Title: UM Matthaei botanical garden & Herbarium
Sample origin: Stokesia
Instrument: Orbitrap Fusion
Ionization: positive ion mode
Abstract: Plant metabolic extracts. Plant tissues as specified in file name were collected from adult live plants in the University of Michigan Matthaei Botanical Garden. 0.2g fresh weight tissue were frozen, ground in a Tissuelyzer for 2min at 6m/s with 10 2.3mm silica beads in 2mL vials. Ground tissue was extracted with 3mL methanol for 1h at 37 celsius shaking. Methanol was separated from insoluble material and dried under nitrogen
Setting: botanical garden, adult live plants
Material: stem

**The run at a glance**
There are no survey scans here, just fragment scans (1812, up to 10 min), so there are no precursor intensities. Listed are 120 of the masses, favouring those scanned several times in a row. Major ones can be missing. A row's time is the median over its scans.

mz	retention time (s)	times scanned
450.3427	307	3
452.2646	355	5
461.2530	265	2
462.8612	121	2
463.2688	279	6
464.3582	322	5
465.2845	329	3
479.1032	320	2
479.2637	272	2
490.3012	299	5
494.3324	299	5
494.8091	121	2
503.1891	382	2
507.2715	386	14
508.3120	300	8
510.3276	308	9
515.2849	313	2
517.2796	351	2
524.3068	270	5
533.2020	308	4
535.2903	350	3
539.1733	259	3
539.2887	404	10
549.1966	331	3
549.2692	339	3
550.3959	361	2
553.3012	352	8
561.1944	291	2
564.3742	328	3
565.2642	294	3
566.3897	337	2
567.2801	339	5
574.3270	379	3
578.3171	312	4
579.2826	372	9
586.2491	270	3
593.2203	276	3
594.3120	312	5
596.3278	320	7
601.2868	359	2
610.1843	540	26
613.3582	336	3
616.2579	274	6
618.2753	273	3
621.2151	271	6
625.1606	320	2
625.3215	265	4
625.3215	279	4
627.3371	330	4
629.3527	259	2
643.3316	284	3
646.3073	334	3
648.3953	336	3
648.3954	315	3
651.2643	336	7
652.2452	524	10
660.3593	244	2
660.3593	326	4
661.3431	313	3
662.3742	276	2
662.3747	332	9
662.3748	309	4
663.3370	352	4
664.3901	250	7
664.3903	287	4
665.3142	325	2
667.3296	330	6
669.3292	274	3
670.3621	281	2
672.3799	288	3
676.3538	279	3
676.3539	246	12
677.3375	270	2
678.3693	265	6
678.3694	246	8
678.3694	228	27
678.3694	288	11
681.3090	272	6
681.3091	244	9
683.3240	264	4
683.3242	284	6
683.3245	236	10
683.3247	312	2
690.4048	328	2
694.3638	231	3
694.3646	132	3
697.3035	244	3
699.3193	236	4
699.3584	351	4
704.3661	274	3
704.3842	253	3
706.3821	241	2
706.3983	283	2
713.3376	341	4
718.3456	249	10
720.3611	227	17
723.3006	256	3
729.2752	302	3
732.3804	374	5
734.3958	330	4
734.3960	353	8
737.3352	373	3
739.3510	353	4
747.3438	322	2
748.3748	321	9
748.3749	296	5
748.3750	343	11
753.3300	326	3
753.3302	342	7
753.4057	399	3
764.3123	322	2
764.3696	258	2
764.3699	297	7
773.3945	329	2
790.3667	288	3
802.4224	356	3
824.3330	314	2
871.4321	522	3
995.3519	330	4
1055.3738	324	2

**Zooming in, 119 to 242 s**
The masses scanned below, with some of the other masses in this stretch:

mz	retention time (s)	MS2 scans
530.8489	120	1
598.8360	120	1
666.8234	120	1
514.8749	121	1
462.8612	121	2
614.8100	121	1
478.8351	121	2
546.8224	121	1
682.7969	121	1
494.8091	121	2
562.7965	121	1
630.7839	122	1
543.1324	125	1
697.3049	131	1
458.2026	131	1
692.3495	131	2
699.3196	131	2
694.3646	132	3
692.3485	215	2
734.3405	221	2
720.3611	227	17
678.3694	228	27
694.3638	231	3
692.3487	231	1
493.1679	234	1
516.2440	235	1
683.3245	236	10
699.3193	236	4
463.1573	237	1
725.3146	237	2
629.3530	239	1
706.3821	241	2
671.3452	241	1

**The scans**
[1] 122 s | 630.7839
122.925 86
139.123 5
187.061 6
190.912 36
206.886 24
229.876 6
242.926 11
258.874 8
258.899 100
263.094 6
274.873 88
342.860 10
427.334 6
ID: Likely inorganic or metal-containing ion.

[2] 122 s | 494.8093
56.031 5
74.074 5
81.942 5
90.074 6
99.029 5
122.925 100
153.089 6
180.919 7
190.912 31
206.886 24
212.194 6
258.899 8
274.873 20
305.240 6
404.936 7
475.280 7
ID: Likely inorganic or metal-containing ion.

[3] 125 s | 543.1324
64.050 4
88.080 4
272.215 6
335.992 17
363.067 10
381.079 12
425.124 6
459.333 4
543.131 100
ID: Ion formula probably C21H28NaO15+.

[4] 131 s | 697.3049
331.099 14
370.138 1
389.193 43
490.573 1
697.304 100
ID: Ion formula probably C32H50NaO15+.
Peak assignments: 331.099: C12H20NaO9+; 389.193: C20H30NaO6+; 697.304: C32H50NaO15+ (precursor)

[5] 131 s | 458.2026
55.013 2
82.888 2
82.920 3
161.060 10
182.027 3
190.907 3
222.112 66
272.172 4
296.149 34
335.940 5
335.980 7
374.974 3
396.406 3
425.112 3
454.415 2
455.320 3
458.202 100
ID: Mass differences fit C6H10O5 to 296.149. Candidate ion formulas, none certain: C21H32NO10+ 0.32.

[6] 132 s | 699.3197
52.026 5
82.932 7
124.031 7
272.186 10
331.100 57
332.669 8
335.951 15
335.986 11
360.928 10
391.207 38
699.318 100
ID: Ion formula probably C32H52NaO15+.

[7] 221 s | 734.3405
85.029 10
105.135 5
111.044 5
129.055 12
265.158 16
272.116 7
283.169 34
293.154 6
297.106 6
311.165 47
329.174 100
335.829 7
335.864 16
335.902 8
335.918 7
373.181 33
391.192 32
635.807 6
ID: By mass alone: 129.055 C6H9O3+, 111.044 C6H7O2+, 85.029 C4H5O2+.

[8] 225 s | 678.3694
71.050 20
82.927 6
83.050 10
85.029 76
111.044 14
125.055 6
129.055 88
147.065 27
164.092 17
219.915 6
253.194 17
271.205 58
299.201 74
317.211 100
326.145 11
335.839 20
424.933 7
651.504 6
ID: C32H56NO14+; most likely C32H52O14 as [M+NH4]+. No structure assigned. Class: Prenol lipids.
Peak assignments: 71.050: C4H7O+; 83.050: C5H7O+; 85.029: C4H5O2+; 111.044: C6H7O2+; 129.055: C6H9O3+; 147.065: C6H11O4+; 164.092: C6H14NO4+; 253.194: C19H25+; 271.205: C19H27O+; 299.201: C20H27O2+; 317.211: C20H29O3+; 326.145: C12H24NO9+

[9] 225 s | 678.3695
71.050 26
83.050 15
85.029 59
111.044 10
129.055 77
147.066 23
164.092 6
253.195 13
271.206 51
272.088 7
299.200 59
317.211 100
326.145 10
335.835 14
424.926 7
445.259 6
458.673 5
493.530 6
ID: C32H56NO14+; most likely C32H52O14 as [M+NH4]+. No structure assigned. Class: Prenol lipids.
Peak assignments: 71.050: C4H7O+; 83.050: C5H7O+; 85.029: C4H5O2+; 111.044: C6H7O2+; 129.055: C6H9O3+; 147.066: C6H11O4+; 164.092: C6H14NO4+; 253.195: C19H25+; 271.206: C19H27O+; 299.200: C20H27O2+; 317.211: C20H29O3+; 326.145: C12H24NO9+

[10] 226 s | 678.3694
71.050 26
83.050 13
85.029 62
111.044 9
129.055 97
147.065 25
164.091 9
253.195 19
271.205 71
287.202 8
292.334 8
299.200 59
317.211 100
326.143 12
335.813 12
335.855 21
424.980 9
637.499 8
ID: C32H56NO14+; most likely C32H52O14 as [M+NH4]+. No structure assigned. Class: Prenol lipids.
Peak assignments: 71.050: C4H7O+; 83.050: C5H7O+; 85.029: C4H5O2+; 111.044: C6H7O2+; 129.055: C6H9O3+; 147.065: C6H11O4+; 253.195: C19H25+; 271.205: C19H27O+; 287.202: C19H27O2+; 299.200: C20H27O2+; 317.211: C20H29O3+; 326.143: C12H24NO9+

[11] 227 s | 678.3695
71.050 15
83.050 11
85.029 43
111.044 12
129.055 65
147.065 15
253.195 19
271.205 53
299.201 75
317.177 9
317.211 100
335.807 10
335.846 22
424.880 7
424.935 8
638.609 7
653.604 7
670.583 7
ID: C32H56NO14+; most likely C32H52O14 as [M+NH4]+. No structure assigned. Class: Prenol lipids.
Peak assignments: 71.050: C4H7O+; 83.050: C5H7O+; 85.029: C4H5O2+; 111.044: C6H7O2+; 129.055: C6H9O3+; 147.065: C6H11O4+; 253.195: C19H25+; 271.205: C19H27O+; 299.201: C20H27O2+; 317.177: C19H25O4+; 317.211: C20H29O3+

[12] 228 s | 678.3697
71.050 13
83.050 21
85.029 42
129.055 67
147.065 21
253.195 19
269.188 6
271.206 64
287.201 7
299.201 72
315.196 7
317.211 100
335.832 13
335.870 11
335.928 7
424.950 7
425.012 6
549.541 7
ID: C32H56NO14+; most likely C32H52O14 as [M+NH4]+. No structure assigned. Class: Prenol lipids.
Peak assignments: 71.050: C4H7O+; 83.050: C5H7O+; 85.029: C4H5O2+; 129.055: C6H9O3+; 147.065: C6H11O4+; 253.195: C19H25+; 271.206: C19H27O+; 287.201: C19H27O2+; 299.201: C20H27O2+; 315.196: C20H27O3+; 317.211: C20H29O3+

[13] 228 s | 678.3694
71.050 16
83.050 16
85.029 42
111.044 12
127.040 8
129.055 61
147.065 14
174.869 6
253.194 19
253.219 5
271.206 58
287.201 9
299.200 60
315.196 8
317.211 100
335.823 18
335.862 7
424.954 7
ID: C32H56NO14+; most likely C32H52O14 as [M+NH4]+. No structure assigned. Class: Prenol lipids.
Peak assignments: 71.050: C4H7O+; 83.050: C5H7O+; 85.029: C4H5O2+; 111.044: C6H7O2+; 127.040: C6H7O3+; 129.055: C6H9O3+; 147.065: C6H11O4+; 253.194: C19H25+; 271.206: C19H27O+; 287.201: C19H27O2+; 299.200: C20H27O2+; 315.196: C20H27O3+; 317.211: C20H29O3+

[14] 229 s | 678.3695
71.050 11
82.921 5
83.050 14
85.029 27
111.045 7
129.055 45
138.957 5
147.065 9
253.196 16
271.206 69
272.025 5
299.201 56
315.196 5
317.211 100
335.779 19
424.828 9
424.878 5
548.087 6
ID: C32H56NO14+; most likely C32H52O14 as [M+NH4]+. No structure assigned. Class: Prenol lipids.
Peak assignments: 71.050: C4H7O+; 83.050: C5H7O+; 85.029: C4H5O2+; 111.045: C6H7O2+; 129.055: C6H9O3+; 147.065: C6H11O4+; 253.196: C19H25+; 271.206: C19H27O+; 272.025: C6H10NO11+; 299.201: C20H27O2+; 315.196: C20H27O3+; 317.211: C20H29O3+

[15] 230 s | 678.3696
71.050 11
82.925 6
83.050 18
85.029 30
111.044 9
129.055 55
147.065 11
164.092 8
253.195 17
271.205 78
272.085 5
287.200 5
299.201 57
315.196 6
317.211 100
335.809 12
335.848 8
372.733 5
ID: C32H56NO14+; most likely C32H52O14 as [M+NH4]+. No structure assigned. Class: Prenol lipids.
Peak assignments: 71.050: C4H7O+; 83.050: C5H7O+; 85.029: C4H5O2+; 111.044: C6H7O2+; 129.055: C6H9O3+; 147.065: C6H11O4+; 164.092: C6H14NO4+; 253.195: C19H25+; 271.205: C19H27O+; 287.200: C19H27O2+; 299.201: C20H27O2+; 315.196: C20H27O3+; 317.211: C20H29O3+

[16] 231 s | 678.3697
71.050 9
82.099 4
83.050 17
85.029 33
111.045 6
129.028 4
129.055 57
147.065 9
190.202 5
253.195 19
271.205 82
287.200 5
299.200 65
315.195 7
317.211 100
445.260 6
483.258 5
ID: C32H56NO14+; most likely C32H52O14 as [M+NH4]+. No structure assigned. Class: Prenol lipids.
Peak assignments: 71.050: C4H7O+; 83.050: C5H7O+; 85.029: C4H5O2+; 111.045: C6H7O2+; 129.055: C6H9O3+; 147.065: C6H11O4+; 253.195: C19H25+; 271.205: C19H27O+; 287.200: C19H27O2+; 299.200: C20H27O2+; 315.195: C20H27O3+; 317.211: C20H29O3+; 483.258: C25H39O9+

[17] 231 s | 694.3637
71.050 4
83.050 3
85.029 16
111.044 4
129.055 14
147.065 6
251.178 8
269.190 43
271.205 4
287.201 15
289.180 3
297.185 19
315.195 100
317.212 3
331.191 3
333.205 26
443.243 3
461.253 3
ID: C32H56NO15+; most likely C32H52O15 as [M+NH4]+. No structure assigned. Class: Prenol lipids.
Peak assignments: 71.050: C4H7O+; 85.029: C4H5O2+; 129.055: C6H9O3+; 147.065: C6H11O4+; 269.190: C19H25O+; 271.205: C19H27O+; 287.201: C19H27O2+; 297.185: C20H25O2+; 315.195: C20H27O3+; 333.205: C20H29O4+

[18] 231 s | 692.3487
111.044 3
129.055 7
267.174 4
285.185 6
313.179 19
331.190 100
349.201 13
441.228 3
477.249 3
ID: C32H54NO15+; most likely C32H50O15 as [M+NH4]+. No structure assigned. Class: Prenol lipids.
Peak assignments: 129.055: C6H9O3+; 267.174: C19H23O+; 285.185: C19H25O2+; 313.179: C20H25O3+; 331.190: C20H27O4+; 349.201: C20H29O5+

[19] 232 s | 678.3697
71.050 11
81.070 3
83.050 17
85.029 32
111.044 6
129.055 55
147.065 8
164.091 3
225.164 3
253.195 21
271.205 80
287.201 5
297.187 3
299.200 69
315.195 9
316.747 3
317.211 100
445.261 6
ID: C32H56NO14+; most likely C32H52O14 as [M+NH4]+. No structure assigned. Class: Prenol lipids.
Peak assignments: 71.050: C4H7O+; 83.050: C5H7O+; 85.029: C4H5O2+; 111.044: C6H7O2+; 129.055: C6H9O3+; 147.065: C6H11O4+; 253.195: C19H25+; 271.205: C19H27O+; 287.201: C19H27O2+; 299.200: C20H27O2+; 315.195: C20H27O3+; 317.211: C20H29O3+

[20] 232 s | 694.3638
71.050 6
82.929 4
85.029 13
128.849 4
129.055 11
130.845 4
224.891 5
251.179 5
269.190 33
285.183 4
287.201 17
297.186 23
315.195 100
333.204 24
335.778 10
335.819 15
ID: C32H56NO15+; most likely C32H52O15 as [M+NH4]+. No structure assigned. Class: Prenol lipids.
Peak assignments: 71.050: C4H7O+; 85.029: C4H5O2+; 129.055: C6H9O3+; 251.179: C19H23+; 269.190: C19H25O+; 287.201: C19H27O2+; 297.186: C20H25O2+; 315.195: C20H27O3+

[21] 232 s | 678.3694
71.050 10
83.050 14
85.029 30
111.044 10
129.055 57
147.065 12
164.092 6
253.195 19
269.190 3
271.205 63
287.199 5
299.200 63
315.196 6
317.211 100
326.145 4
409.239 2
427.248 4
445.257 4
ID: C32H56NO14+; most likely C32H52O14 as [M+NH4]+. No structure assigned. Class: Prenol lipids.
Peak assignments: 71.050: C4H7O+; 83.050: C5H7O+; 85.029: C4H5O2+; 111.044: C6H7O2+; 129.055: C6H9O3+; 147.065: C6H11O4+; 164.092: C6H14NO4+; 253.195: C19H25+; 271.205: C19H27O+; 287.199: C19H27O2+; 299.200: C20H27O2+; 315.196: C20H27O3+; 317.211: C20H29O3+

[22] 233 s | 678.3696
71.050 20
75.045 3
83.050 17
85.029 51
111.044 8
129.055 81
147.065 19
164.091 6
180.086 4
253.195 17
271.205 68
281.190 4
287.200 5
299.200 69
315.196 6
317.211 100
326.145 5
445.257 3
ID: C32H56NO14+; most likely C32H52O14 as [M+NH4]+. No structure assigned. Class: Prenol lipids.
Peak assignments: 71.050: C4H7O+; 83.050: C5H7O+; 85.029: C4H5O2+; 111.044: C6H7O2+; 129.055: C6H9O3+; 147.065: C6H11O4+; 164.091: C6H14NO4+; 253.195: C19H25+; 271.205: C19H27O+; 281.190: C20H25O+; 287.200: C19H27O2+; 299.200: C20H27O2+; 315.196: C20H27O3+; 317.211: C20H29O3+; 326.145: C12H24NO9+

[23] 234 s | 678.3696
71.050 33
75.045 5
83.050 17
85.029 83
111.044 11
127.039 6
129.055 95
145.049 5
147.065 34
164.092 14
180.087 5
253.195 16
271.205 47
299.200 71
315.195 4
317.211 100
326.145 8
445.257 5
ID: C32H56NO14+; most likely C32H52O14 as [M+NH4]+. No structure assigned. Class: Prenol lipids.
Peak assignments: 71.050: C4H7O+; 75.045: C3H7O2+; 83.050: C5H7O+; 85.029: C4H5O2+; 111.044: C6H7O2+; 127.039: C6H7O3+; 129.055: C6H9O3+; 145.049: C6H9O4+; 147.065: C6H11O4+; 164.092: C6H14NO4+; 180.087: C6H14NO5+; 253.195: C19H25+; 271.205: C19H27O+; 299.200: C20H27O2+; 315.195: C20H27O3+; 317.211: C20H29O3+; 326.145: C12H24NO9+

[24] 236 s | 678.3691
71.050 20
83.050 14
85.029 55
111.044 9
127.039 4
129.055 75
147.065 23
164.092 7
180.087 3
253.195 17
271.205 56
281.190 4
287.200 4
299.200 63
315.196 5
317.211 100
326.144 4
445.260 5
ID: C32H56NO14+; most likely C32H52O14 as [M+NH4]+. No structure assigned. Class: Prenol lipids.
Peak assignments: 71.050: C4H7O+; 83.050: C5H7O+; 85.029: C4H5O2+; 111.044: C6H7O2+; 129.055: C6H9O3+; 147.065: C6H11O4+; 164.092: C6H14NO4+; 253.195: C19H25+; 271.205: C19H27O+; 281.190: C20H25O+; 299.200: C20H27O2+; 315.196: C20H27O3+; 317.211: C20H29O3+; 326.144: C12H24NO9+

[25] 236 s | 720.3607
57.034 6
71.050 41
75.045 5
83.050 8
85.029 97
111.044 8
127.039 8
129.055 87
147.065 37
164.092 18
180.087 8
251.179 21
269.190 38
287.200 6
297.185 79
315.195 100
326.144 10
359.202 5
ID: Ion formula probably C37H54NO13+. Another ion of the same compound would help confirm this.
Peak assignments: 57.034: C3H5O+; 71.050: C4H7O+; 75.045: C3H7O2+; 83.050: C5H7O+; 85.029: C4H5O2+; 111.044: C6H7O2+; 127.039: C6H7O3+; 129.055: C6H9O3+; 147.065: C6H11O4+; 164.092: C6H14NO4+; 180.087: C6H14NO5+; 251.179: C19H23+; 269.190: C19H25O+; 287.200: C19H27O2+; 297.185: C20H25O2+; 315.195: C20H27O3+; 326.144: C12H24NO9+; 359.202: C25H27O2+

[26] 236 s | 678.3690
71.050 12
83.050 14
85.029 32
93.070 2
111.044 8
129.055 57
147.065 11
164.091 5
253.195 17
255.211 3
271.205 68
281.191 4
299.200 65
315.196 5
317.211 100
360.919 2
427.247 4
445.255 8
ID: C32H56NO14+; most likely C32H52O14 as [M+NH4]+. No structure assigned. Class: Prenol lipids.
Peak assignments: 71.050: C4H7O+; 83.050: C5H7O+; 85.029: C4H5O2+; 111.044: C6H7O2+; 129.055: C6H9O3+; 147.065: C6H11O4+; 164.091: C6H14NO4+; 253.195: C19H25+; 271.205: C19H27O+; 281.191: C20H25O+; 299.200: C20H27O2+; 315.196: C20H27O3+; 317.211: C20H29O3+

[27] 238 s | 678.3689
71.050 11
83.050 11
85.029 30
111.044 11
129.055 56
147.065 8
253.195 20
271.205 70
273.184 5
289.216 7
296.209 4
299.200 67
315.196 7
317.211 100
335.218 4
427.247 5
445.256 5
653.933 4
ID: C32H56NO14+; most likely C32H52O14 as [M+NH4]+. No structure assigned. Class: Prenol lipids.
Peak assignments: 71.050: C4H7O+; 83.050: C5H7O+; 85.029: C4H5O2+; 111.044: C6H7O2+; 129.055: C6H9O3+; 147.065: C6H11O4+; 253.195: C19H25+; 271.205: C19H27O+; 273.184: C18H25O2+; 289.216: C19H29O2+; 299.200: C20H27O2+; 315.196: C20H27O3+; 317.211: C20H29O3+

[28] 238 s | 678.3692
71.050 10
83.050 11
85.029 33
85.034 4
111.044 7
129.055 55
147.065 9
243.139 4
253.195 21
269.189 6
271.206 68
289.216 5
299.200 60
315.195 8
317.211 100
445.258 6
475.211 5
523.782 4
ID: C32H56NO14+; most likely C32H52O14 as [M+NH4]+. No structure assigned. Class: Prenol lipids.
Peak assignments: 71.050: C4H7O+; 83.050: C5H7O+; 85.029: C4H5O2+; 111.044: C6H7O2+; 129.055: C6H9O3+; 147.065: C6H11O4+; 243.139: C16H19O2+; 253.195: C19H25+; 269.189: C19H25O+; 271.206: C19H27O+; 289.216: C19H29O2+; 299.200: C20H27O2+; 315.195: C20H27O3+; 317.211: C20H29O3+

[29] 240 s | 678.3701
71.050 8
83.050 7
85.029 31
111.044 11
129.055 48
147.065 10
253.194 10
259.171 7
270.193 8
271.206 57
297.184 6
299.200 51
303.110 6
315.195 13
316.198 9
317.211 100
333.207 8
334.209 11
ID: C32H56NO14+; most likely C32H52O14 as [M+NH4]+. No structure assigned. Class: Prenol lipids.
Peak assignments: 71.050: C4H7O+; 83.050: C5H7O+; 85.029: C4H5O2+; 111.044: C6H7O2+; 129.055: C6H9O3+; 147.065: C6H11O4+; 253.194: C19H25+; 271.206: C19H27O+; 297.184: C20H25O2+; 299.200: C20H27O2+; 315.195: C20H27O3+; 317.211: C20H29O3+; 333.207: C20H29O4+

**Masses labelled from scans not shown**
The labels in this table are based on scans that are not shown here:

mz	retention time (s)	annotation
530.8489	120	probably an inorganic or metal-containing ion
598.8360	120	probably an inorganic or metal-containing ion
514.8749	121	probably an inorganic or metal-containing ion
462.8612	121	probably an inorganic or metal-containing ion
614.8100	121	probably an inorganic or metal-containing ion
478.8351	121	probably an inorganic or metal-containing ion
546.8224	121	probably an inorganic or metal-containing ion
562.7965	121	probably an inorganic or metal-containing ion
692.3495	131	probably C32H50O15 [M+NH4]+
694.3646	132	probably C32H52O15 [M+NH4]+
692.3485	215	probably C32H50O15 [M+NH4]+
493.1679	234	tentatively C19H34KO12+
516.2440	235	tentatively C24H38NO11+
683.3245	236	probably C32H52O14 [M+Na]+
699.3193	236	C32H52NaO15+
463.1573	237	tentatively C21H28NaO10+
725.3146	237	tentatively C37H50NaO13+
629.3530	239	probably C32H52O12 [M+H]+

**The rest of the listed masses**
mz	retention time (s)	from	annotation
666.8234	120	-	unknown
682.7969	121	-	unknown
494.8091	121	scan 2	probably an inorganic or metal-containing ion
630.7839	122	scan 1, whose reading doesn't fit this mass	unknown
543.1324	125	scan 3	tentatively C21H28NaO15+
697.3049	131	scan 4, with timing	probably [M+Na]+ of the molecule that gives 692.3495 (C32H50O15)
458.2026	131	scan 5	unknown
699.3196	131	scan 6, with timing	probably [M+Na]+ of the molecule that gives 694.3646 (C32H52O15)
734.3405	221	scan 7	unknown
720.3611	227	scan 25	tentatively C37H54NO13+
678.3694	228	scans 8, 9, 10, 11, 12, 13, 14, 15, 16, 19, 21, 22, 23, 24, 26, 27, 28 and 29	probably C32H52O14 [M+NH4]+
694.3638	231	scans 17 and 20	probably C32H52O15 [M+NH4]+
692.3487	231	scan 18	probably C32H50O15 [M+NH4]+
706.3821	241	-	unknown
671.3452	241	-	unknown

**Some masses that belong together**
- At 131 s, 2 masses probably come from one molecule, C32H50O15: 692.3495 [M+NH4]+ and 697.3049 [M+Na]+.
- At 132 s, 2 masses probably come from one molecule, C32H52O15: 694.3646 [M+NH4]+ and 699.3196 [M+Na]+.